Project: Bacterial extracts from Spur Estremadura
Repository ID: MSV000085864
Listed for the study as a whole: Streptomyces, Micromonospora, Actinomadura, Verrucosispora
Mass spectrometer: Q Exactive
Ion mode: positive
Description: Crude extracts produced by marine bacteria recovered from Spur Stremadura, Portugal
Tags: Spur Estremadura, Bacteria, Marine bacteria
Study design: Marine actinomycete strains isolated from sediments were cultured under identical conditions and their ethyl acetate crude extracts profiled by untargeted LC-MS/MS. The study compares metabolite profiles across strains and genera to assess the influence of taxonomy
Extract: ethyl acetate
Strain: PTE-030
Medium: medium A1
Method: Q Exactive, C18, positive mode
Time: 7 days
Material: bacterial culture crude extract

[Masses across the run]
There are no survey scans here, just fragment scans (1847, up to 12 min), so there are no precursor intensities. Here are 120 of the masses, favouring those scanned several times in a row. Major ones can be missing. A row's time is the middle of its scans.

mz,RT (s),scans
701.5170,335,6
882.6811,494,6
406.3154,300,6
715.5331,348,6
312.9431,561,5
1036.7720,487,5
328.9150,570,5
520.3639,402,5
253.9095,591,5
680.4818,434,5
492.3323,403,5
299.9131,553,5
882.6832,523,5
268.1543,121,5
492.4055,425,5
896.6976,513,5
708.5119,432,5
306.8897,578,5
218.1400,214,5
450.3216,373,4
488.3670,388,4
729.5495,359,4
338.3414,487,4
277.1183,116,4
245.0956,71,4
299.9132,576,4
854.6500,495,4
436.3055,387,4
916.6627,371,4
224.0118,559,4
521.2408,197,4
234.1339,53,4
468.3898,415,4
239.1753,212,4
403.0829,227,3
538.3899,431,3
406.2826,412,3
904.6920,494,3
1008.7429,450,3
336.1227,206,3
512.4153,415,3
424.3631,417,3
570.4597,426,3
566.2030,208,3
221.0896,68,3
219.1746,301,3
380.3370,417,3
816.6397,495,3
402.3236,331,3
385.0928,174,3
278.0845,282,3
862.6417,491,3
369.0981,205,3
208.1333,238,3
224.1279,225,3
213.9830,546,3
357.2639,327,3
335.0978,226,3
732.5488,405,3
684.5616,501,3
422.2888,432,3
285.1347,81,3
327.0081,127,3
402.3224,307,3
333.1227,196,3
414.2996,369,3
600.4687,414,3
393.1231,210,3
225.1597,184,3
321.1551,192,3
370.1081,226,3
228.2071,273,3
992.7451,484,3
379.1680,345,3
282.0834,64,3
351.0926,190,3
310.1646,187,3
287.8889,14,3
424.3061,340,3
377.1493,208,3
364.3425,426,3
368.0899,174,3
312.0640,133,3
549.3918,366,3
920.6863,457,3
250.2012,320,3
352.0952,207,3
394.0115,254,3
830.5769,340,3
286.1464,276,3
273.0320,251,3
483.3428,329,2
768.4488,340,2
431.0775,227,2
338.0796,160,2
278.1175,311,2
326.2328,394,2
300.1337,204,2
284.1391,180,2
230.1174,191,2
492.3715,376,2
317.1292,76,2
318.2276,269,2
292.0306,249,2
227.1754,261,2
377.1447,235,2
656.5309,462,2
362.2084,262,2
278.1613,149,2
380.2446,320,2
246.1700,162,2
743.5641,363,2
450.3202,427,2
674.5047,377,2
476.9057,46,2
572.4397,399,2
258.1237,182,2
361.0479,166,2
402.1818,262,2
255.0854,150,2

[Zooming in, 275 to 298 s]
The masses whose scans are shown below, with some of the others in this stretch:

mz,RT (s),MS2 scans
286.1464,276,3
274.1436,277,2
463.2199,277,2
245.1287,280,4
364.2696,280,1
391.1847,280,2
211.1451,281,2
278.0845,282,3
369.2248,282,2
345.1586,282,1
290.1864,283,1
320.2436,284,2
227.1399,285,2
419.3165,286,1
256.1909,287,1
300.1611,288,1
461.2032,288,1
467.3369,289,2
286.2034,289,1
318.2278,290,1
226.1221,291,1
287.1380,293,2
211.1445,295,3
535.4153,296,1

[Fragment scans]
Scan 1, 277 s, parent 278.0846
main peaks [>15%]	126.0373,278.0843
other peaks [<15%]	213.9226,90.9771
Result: Ion C14H16NO3S+, likely [M+H]+ of C14H15NO3S; structure open.
Chance of each structure for C14H15NO3S [M+H]+: Acaromyester A, Cc1ncsc1CCOC(=O)Cc1ccc(O)cc1 39%; Cc1ncsc1CCOc1ccc2c(c1)OCC2O 3%; other 58%
Fragment ions: 278.0843: C14H16NO3S+ (precursor); 126.0373: C6H8NS+

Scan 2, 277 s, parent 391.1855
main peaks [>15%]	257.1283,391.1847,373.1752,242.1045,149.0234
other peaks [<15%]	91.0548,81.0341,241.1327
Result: Ion C20H27N2O6+, likely [M+H]+ of C20H26N2O6; structure open.
Fragment ions: 391.1847: C20H27N2O6+ (precursor); 373.1752: C20H25N2O5+ loss of H2O; 257.1283: C15H17N2O2+; 242.1045: C14H14N2O2+•; 241.1327: C15H17N2O+; 149.0234: C8H5O3+; 91.0548: C7H7+; 81.0341: C5H5O+

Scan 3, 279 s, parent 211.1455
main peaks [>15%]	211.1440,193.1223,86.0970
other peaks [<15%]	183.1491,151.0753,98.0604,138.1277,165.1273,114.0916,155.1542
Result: The ion is C11H19N2O2+.
Fragment ions: 211.1440: C11H19N2O2+ (precursor); 183.1491: C10H19N2O+ loss of CO; 155.1542: C9H19N2+ loss of C2O2; 151.0753: C9H11O2+ loss of C2H8N2; 138.1277: C9H16N+ loss of C2H3NO2; 114.0916: C6H12NO+ loss of C5H7NO; 98.0604: C5H8NO+; 86.0970: C5H12N+

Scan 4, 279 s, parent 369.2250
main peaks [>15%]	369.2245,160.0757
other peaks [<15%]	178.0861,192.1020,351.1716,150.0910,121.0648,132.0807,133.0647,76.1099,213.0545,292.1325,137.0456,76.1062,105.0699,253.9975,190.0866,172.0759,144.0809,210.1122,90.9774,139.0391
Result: By mass alone: 144.0809 C10H10N+, 132.0807 C9H10N+, 121.0648 C8H9O+, 105.0699 C8H9+. No confident formula. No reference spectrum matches.

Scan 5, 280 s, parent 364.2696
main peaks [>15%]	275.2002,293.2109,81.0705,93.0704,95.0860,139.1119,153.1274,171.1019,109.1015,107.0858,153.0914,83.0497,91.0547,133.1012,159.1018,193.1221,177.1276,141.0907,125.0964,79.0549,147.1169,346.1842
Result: A weak lead: FA 18:1;O4, C18H34O6, [M+NH4]+.
Fragment ions: 293.2109: C18H29O3+; 275.2002: C18H27O2+; 193.1221: C12H17O2+; 177.1276: C12H17O+; 171.1019: C9H15O3+; 159.1018: C8H15O3+; 153.1274: C10H17O+; 153.0914: C9H13O2+; 147.1169: C11H15+; 141.0907: C8H13O2+; 139.1119: C9H15O+; 133.1012: C10H13+; 125.0964: C8H13O+; 109.1015: C8H13+; 107.0858: C8H11+; 95.0860: C7H11+; 93.0704: C7H9+; 91.0547: C7H7+; 83.0497: C5H7O+; 81.0705: C6H9+; 79.0549: C6H7+

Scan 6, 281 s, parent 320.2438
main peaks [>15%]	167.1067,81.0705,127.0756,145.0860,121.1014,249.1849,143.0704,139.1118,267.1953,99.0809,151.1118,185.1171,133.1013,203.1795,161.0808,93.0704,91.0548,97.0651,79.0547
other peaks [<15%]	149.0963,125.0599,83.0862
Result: A weak lead: FA 16:1;O3, C16H30O5, [M+NH4]+.
Fragment ions: 267.1953: C16H27O3+ loss of 2 H2O + NH3; 249.1849: C16H25O2+; 203.1795: C15H23+; 167.1067: C10H15O2+; 161.0808: C7H13O4+; 151.1118: C10H15O+; 149.0963: C10H13O+; 145.0860: C7H13O3+; 143.0704: C7H11O3+; 139.1118: C9H15O+; 133.1013: C10H13+; 127.0756: C7H11O2+; 125.0599: C7H9O2+; 121.1014: C9H13+; 99.0809: C6H11O+; 97.0651: C6H9O+; 93.0704: C7H9+; 91.0548: C7H7+; 83.0862: C6H11+; 81.0705: C6H9+; 79.0547: C6H7+

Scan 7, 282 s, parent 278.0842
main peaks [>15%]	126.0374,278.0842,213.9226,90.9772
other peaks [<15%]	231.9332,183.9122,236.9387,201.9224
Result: Ion C14H16NO3S+, likely [M+H]+ of C14H15NO3S; structure open.

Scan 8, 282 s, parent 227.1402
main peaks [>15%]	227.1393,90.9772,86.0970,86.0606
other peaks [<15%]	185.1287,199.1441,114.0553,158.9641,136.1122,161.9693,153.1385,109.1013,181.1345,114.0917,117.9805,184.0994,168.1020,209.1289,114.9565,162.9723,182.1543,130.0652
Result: The ion is C11H19N2O3+.
Fragment ions: 227.1393: C11H19N2O3+ (precursor); 209.1289: C11H17N2O2+ loss of H2O; 199.1441: C10H19N2O2+ loss of CO; 185.1287: C9H17N2O2+ loss of C2H2O; 181.1345: C10H17N2O+ loss of CH2O2; 168.1020: C9H14NO2+ loss of C2H5NO; 153.1385: C9H17N2+ loss of C2H2O3; 136.1122: C9H14N+ loss of C2H5NO3; 130.0652: C9H8N+; 114.0917: C6H12NO+; 114.0553: C5H8NO2+; 109.1013: C8H13+; 86.0970: C5H12N+; 86.0606: C4H8NO+

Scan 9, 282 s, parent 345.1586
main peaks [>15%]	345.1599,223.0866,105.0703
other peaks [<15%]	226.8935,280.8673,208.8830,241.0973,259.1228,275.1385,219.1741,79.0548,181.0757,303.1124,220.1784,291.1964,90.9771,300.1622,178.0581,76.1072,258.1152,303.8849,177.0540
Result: By mass alone: 105.0703 C8H9+, 79.0548 C6H7+. No confident formula. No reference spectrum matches.

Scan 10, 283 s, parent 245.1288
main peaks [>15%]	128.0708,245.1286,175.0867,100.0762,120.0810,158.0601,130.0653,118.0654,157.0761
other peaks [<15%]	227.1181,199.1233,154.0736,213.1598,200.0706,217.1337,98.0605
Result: The ion is C14H17N2O2+.
Fragment ions: 245.1286: C14H17N2O2+ (precursor); 227.1181: C14H15N2O+ loss of H2O; 217.1337: C13H17N2O+ loss of CO; 200.0706: C12H10NO2+ loss of C2H7N; 199.1233: C13H15N2+ loss of CH2O2; 175.0867: C10H11N2O+ loss of C4H6O; 158.0601: C10H8NO+ loss of C4H9NO; 157.0761: C10H9N2+ loss of C4H8O2; 130.0653: C9H8N+; 128.0708: C6H10NO2+; 120.0810: C8H10N+; 118.0654: C8H8N+; 100.0762: C5H10NO+; 98.0605: C5H8NO+

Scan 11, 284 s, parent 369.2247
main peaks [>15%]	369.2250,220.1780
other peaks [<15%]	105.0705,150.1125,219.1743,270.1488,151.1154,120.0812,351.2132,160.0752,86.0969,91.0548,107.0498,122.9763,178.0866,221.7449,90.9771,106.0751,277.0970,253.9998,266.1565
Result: Comes out with scan 5, and together they fit one molecule, C18H34O6, as [M+NH4]+ there and [M+Na]+ here. From this scan alone: Precursor loses H2O to 351.2132. By mass alone: 150.1125 C6H16NO3+, 120.0812 C8H10N+, 107.0498 C7H7O+, 105.0705 C8H9+, 91.0548 C7H7+, 86.0969 C5H12N+. No confident formula. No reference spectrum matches.

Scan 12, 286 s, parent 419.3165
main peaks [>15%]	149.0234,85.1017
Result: [M+H]+ of C26H42O4; probably Diisononyl phthalate, CC(C)CCCCCCOC(=O)c1ccccc1C(=O)OCCCCCCC(C)C or a near isomer.
Chance of each structure for C26H42O4 [M+H]+: Diisononyl phthalate, CC(C)CCCCCCOC(=O)c1ccccc1C(=O)OCCCCCCC(C)C 31%; Bis(3,5,5-trimethylhexyl) phthalate, CC(CCOC(=O)c1ccccc1C(=O)OCCC(C)CC(C)(C)C)CC(C)(C)C 4%; other 65%
Fragment ions: 149.0234: C8H5O3+; 85.1017: C6H13+

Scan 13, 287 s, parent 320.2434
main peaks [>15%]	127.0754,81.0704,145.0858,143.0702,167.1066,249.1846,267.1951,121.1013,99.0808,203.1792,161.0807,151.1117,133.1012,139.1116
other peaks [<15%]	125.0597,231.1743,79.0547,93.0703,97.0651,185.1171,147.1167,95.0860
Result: A weak lead: FA 16:1;O3, C16H30O5, [M+NH4]+.
Fragment ions: 267.1951: C16H27O3+ loss of 2 H2O + NH3; 249.1846: C16H25O2+; 231.1743: C16H23O+; 203.1792: C15H23+; 167.1066: C10H15O2+; 161.0807: C7H13O4+; 151.1117: C10H15O+; 147.1167: C11H15+; 145.0858: C7H13O3+; 143.0702: C7H11O3+; 139.1116: C9H15O+; 133.1012: C10H13+; 127.0754: C7H11O2+; 125.0597: C7H9O2+; 121.1013: C9H13+; 99.0808: C6H11O+; 97.0651: C6H9O+; 95.0860: C7H11+; 93.0703: C7H9+; 81.0704: C6H9+; 79.0547: C6H7+

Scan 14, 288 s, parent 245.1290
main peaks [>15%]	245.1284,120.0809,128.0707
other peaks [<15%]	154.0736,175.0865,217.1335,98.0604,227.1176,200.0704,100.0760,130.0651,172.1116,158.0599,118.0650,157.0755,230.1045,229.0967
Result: The ion is C14H17N2O2+.
Fragment ions: 245.1284: C14H17N2O2+ (precursor); 229.0967: C13H13N2O2+ loss of CH4; 227.1176: C14H15N2O+ loss of H2O; 217.1335: C13H17N2O+ loss of CO; 200.0704: C12H10NO2+ loss of C2H7N; 175.0865: C10H11N2O+ loss of C4H6O; 172.1116: C12H14N+ loss of C2H3NO2; 158.0599: C10H8NO+ loss of C4H9NO; 157.0755: C10H9N2+ loss of C4H8O2; 154.0736: C7H10N2O2+•; 130.0651: C9H8N+; 128.0707: C6H10NO2+; 120.0809: C8H10N+; 118.0650: C8H8N+; 100.0760: C5H10NO+; 98.0604: C5H8NO+

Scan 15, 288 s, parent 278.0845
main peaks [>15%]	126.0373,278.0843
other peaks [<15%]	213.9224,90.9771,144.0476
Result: Ion C14H16NO3S+, likely [M+H]+ of C14H15NO3S; structure open.
Chance of each structure for C14H15NO3S [M+H]+: Acaromyester A, Cc1ncsc1CCOC(=O)Cc1ccc(O)cc1 39%; Cc1ncsc1CCOc1ccc2c(c1)OCC2O 3%; other 58%
Fragment ions: 278.0843: C14H16NO3S+ (precursor); 144.0476: C6H10NOS+; 126.0373: C6H8NS+

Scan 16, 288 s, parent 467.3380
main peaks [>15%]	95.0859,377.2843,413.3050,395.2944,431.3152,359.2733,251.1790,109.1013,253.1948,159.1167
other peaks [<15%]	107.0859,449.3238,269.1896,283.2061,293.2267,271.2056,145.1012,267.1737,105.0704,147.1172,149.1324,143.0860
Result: Ion C27H47O6+, likely [M+H]+ of C27H46O6; structure open.
Fragment ions: 449.3238: C27H45O5+ loss of H2O; 431.3152: C27H43O4+ loss of 2 H2O; 413.3050: C27H41O3+ loss of 3 H2O; 395.2944: C27H39O2+; 377.2843: C27H37O+; 253.1948: C19H25+; 251.1790: C19H23+; 159.1167: C12H15+; 149.1324: C11H17+; 147.1172: C11H15+; 145.1012: C11H13+; 143.0860: C11H11+; 109.1013: C8H13+; 107.0859: C8H11+; 105.0704: C8H9+; 95.0859: C7H11+

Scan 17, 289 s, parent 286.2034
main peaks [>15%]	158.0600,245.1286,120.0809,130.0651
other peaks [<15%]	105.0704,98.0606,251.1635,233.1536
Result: By mass alone: 98.0606 C5H8NO+. No confident formula. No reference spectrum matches.

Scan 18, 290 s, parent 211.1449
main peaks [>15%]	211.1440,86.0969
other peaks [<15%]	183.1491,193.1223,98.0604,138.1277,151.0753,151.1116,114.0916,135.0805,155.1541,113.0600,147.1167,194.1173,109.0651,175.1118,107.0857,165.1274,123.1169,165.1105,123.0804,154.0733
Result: Tentatively Cyclo(proline-leucine), CC(C)CC1NC(=O)C2CCCN2C1=O or a related isomer (C11H18N2O2, [M+H]+).
Chance of each structure for C11H18N2O2 [M+H]+: Cyclo(proline-leucine), CC(C)CC1NC(=O)C2CCCN2C1=O 22%; CCCCC1NC(=O)C2CCCN2C1=O 6%; other 72%
Fragment ions: 211.1440: C11H19N2O2+ (precursor); 194.1173: C11H16NO2+ loss of NH3; 183.1491: C10H19N2O+ loss of CO; 155.1541: C9H19N2+ loss of C2O2; 151.1116: C10H15O+ loss of CH4N2O; 151.0753: C9H11O2+ loss of C2H8N2; 138.1277: C9H16N+ loss of C2H3NO2; 135.0805: C9H11O+ loss of C2H8N2O; 123.1169: C9H15+ loss of C2H4N2O2; 123.0804: C8H11O+ loss of C3H8N2O; 114.0916: C6H12NO+ loss of C5H7NO; 113.0600: C6H9O2+ loss of C5H10N2; 109.0651: C7H9O+; 107.0857: C8H11+; 98.0604: C5H8NO+; 86.0969: C5H12N+

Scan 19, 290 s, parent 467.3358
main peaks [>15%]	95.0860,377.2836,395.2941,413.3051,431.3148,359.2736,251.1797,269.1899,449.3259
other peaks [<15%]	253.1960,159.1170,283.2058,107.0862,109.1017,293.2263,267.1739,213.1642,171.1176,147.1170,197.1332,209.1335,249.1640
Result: The ion is C27H47O6+.
Fragment ions: 449.3259: C27H45O5+ loss of H2O; 431.3148: C27H43O4+ loss of 2 H2O; 413.3051: C27H41O3+ loss of 3 H2O; 395.2941: C27H39O2+; 377.2836: C27H37O+; 253.1960: C19H25+; 251.1797: C19H23+; 249.1640: C19H21+; 213.1642: C16H21+; 209.1335: C16H17+; 197.1332: C15H17+; 171.1176: C13H15+; 159.1170: C12H15+; 147.1170: C11H15+; 109.1017: C8H13+; 107.0862: C8H11+; 95.0860: C7H11+

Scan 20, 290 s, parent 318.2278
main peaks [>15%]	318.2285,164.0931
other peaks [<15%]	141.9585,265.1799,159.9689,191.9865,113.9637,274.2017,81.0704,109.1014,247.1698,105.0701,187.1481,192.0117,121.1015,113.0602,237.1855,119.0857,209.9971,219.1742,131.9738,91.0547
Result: By mass alone: 113.0602 C6H9O2+, 109.1014 C8H13+, 105.0701 C8H9+, 91.0547 C7H7+, 81.0704 C6H9+. No confident formula. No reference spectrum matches.

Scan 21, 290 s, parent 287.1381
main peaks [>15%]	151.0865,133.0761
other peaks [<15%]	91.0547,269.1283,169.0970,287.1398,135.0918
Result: Candidate ion formulas, none certain: C16H19N2O3+, score 0.79. If right, neutral C16H18N2O3, [M+H]+. If C16H19N2O3+: peaks explained: 269.1283 C16H17N2O2+, 169.0970 C8H13N2O2+, 151.0865 C8H11N2O+, 135.0918 C8H11N2+, 133.0761 C8H9N2+, 91.0547 C7H7+. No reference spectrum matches.

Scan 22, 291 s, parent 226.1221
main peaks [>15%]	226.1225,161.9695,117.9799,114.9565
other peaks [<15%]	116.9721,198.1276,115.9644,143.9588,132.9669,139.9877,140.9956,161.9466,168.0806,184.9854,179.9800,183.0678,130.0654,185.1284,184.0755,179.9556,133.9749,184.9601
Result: Precursor loses CO to 198.1276. By mass alone: 130.0654 C9H8N+. No confident formula. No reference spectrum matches.

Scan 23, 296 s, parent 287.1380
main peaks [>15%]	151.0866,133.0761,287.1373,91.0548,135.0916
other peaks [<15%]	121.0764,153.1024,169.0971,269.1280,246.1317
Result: Candidate ion formulas, none certain: C16H19N2O3+, score 0.80. If right, neutral C16H18N2O3, [M+H]+. If C16H19N2O3+: fragments: 269.1280 C16H17N2O2+, 169.0971 C8H13N2O2+, 153.1024 C8H13N2O+, 151.0866 C8H11N2O+, 135.0916 C8H11N2+, 133.0761 C8H9N2+, 121.0764 C7H9N2+, 91.0548 C7H7+. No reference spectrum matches.

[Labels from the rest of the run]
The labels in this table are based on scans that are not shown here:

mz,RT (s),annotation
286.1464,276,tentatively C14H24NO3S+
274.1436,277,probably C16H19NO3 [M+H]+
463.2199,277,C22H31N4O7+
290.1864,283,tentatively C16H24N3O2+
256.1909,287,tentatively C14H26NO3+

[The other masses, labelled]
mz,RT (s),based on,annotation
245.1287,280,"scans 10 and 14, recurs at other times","C14H17N2O2+ (perhaps background, or a peak's tail)"
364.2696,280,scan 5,"tentatively FA 18:1;O4, C18H34O6 [M+NH4]+"
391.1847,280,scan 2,probably C20H26N2O6 [M+H]+
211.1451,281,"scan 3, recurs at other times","C11H19N2O2+ (perhaps background, or a peak's tail)"
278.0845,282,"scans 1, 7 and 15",probably C14H15NO3S [M+H]+
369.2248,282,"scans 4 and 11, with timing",probably [M+Na]+ of the molecule that gives 364.2696 (tentatively FA 18:1;O4)
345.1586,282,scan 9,unlabelled
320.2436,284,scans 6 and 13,"tentatively FA 16:1;O3, C16H30O5 [M+NH4]+"
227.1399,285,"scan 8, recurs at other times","C11H19N2O3+ (perhaps background, or a peak's tail)"
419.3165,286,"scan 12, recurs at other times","likely Diisononyl phthalate or an isomer, C26H42O4 [M+H]+, usually a lab contaminant (perhaps background, or a peak's tail)"
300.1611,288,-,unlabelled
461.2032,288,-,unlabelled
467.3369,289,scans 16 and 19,probably C27H46O6 [M+H]+
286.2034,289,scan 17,unlabelled
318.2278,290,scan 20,unlabelled
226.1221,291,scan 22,unlabelled
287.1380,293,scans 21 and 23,unlabelled
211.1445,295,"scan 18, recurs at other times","tentatively Cyclo(proline-leucine) or an isomer, C11H18N2O2 [M+H]+ (perhaps background, or a peak's tail)"
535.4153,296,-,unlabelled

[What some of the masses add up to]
- At 280 s, 2 masses probably come from one molecule, tentatively FA 18:1;O4 (C18H34O6): 364.2696 [M+NH4]+ and 369.2248 [M+Na]+.